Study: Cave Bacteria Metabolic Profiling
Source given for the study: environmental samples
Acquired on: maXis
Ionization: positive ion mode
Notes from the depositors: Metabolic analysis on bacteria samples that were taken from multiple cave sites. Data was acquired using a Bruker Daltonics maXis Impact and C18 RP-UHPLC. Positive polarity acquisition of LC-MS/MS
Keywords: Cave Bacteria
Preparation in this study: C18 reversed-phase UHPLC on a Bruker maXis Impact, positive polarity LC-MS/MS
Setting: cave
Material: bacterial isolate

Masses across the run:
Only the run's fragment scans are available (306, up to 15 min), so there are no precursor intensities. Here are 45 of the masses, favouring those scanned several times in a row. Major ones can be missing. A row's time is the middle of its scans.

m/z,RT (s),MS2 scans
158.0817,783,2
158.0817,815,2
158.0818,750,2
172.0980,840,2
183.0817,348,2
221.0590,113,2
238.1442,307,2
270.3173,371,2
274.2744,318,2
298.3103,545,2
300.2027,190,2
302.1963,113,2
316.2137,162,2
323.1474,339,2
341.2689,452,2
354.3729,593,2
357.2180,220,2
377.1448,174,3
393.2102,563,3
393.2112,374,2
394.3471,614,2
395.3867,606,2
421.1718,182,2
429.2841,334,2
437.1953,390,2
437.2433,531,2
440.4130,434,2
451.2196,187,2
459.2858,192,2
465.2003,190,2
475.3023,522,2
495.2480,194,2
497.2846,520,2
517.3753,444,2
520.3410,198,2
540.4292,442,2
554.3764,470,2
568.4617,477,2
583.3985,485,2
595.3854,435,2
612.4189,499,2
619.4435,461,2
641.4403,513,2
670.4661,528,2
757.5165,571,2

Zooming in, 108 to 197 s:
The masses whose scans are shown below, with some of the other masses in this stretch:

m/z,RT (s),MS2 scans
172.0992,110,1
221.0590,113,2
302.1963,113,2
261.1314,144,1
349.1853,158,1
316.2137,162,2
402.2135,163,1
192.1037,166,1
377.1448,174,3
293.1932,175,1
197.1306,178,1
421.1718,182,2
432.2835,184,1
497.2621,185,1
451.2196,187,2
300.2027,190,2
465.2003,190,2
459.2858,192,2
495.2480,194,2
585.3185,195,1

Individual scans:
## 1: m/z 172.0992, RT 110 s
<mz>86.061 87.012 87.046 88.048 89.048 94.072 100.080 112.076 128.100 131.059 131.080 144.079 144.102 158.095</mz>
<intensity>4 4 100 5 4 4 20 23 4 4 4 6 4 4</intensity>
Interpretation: Best ion formula, uncertain: C8H14NO3+. Confidence 0.67.
Peak assignments:
  144.102: C7H14NO2+ (CO lost)
  112.076: C6H10NO+ (C2H4O2 lost)
  87.046: C4H7O2+ (C4H7NO lost)

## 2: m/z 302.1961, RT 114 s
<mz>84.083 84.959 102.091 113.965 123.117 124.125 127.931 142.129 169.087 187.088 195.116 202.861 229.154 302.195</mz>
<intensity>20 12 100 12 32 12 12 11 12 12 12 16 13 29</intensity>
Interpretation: Best ion formula, uncertain: C15H28NO5+. Confidence 0.82.
Candidates for C15H27NO5 [M+H]+, with the chance of each:
  0.15 CC1(C)CC(OC(=O)CCC(=O)O)CC(C)(C)N1CCO
  0.15 CCON1C(C)(C)CC(OC(=O)CCC(=O)O)CC1(C)C
  0.03 CC(CC=O)CN(C(=O)OC(C)(C)C)C(=O)OC(C)(C)C
  0.67 something else
Peak assignments:
  302.195: C15H28NO5+ (precursor)
  169.087: C9H13O3+
  123.117: C9H15+
  102.091: C5H12NO+
  84.083: C5H10N+

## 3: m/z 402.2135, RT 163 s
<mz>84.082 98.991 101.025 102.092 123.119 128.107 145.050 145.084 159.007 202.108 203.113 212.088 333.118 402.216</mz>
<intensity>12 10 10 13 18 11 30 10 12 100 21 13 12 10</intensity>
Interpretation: By mass alone: 84.082 C5H10N+. No confident formula. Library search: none.

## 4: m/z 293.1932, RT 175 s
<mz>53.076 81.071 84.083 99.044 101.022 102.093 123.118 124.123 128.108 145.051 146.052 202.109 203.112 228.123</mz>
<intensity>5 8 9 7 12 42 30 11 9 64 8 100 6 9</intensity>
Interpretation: By mass alone: 123.118 C9H15+, 102.093 C5H12NO+, 84.083 C5H10N+, 81.071 C6H9+. No confident formula. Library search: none.

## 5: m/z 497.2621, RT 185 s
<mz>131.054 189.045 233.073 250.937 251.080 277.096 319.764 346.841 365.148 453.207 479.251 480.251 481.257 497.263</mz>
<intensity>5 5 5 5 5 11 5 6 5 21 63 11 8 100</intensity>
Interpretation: Best ion formula, uncertain: C23H37N4O8+. Another ion of the same compound would help confirm this. Confidence 0.79.
Peak assignments:
  497.263: C23H37N4O8+ (precursor)
  479.251: C23H35N4O7+ (H2O lost)
  277.096: C12H13N4O4+

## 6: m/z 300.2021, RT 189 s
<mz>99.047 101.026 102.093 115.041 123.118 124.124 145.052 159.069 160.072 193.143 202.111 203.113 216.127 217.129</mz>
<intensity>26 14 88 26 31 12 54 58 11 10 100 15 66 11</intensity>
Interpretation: By mass alone: 123.118 C9H15+, 102.093 C5H12NO+. No confident formula. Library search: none.

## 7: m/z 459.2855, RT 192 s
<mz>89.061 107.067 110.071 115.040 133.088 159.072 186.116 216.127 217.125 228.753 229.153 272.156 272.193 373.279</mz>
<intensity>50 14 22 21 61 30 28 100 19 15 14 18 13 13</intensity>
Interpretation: Best ion formula, uncertain: C20H43O11+. This scan alone may not settle the call. Some main peaks are unassigned, so the spectrum may be mixed.

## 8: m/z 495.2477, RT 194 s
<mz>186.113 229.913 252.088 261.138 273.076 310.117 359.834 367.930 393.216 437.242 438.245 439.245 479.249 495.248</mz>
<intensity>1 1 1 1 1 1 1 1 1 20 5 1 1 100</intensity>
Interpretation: Formula candidates: C28H35N2O6+ 0.11. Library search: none.

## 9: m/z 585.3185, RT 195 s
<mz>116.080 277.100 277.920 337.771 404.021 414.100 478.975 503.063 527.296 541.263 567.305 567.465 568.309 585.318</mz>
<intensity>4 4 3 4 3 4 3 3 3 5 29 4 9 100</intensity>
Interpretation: Precursor loses H2O to 567.305. Formula candidates: C32H45N2O8+ 0.39. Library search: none.

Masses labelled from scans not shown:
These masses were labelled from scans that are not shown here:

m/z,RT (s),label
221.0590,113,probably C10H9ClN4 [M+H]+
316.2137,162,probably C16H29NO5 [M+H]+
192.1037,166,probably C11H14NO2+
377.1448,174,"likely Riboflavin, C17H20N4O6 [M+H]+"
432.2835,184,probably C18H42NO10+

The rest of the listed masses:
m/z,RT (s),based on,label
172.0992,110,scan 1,tentatively C8H14NO3+
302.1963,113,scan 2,tentatively C15H28NO5+
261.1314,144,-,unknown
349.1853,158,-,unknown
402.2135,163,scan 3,unknown
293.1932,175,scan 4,unknown
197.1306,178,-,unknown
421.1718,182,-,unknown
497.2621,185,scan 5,tentatively C23H37N4O8+
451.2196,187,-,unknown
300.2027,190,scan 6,unknown
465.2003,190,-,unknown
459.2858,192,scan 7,tentatively C20H43O11+ (the spectrum may be mixed)
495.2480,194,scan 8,unknown
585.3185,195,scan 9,unknown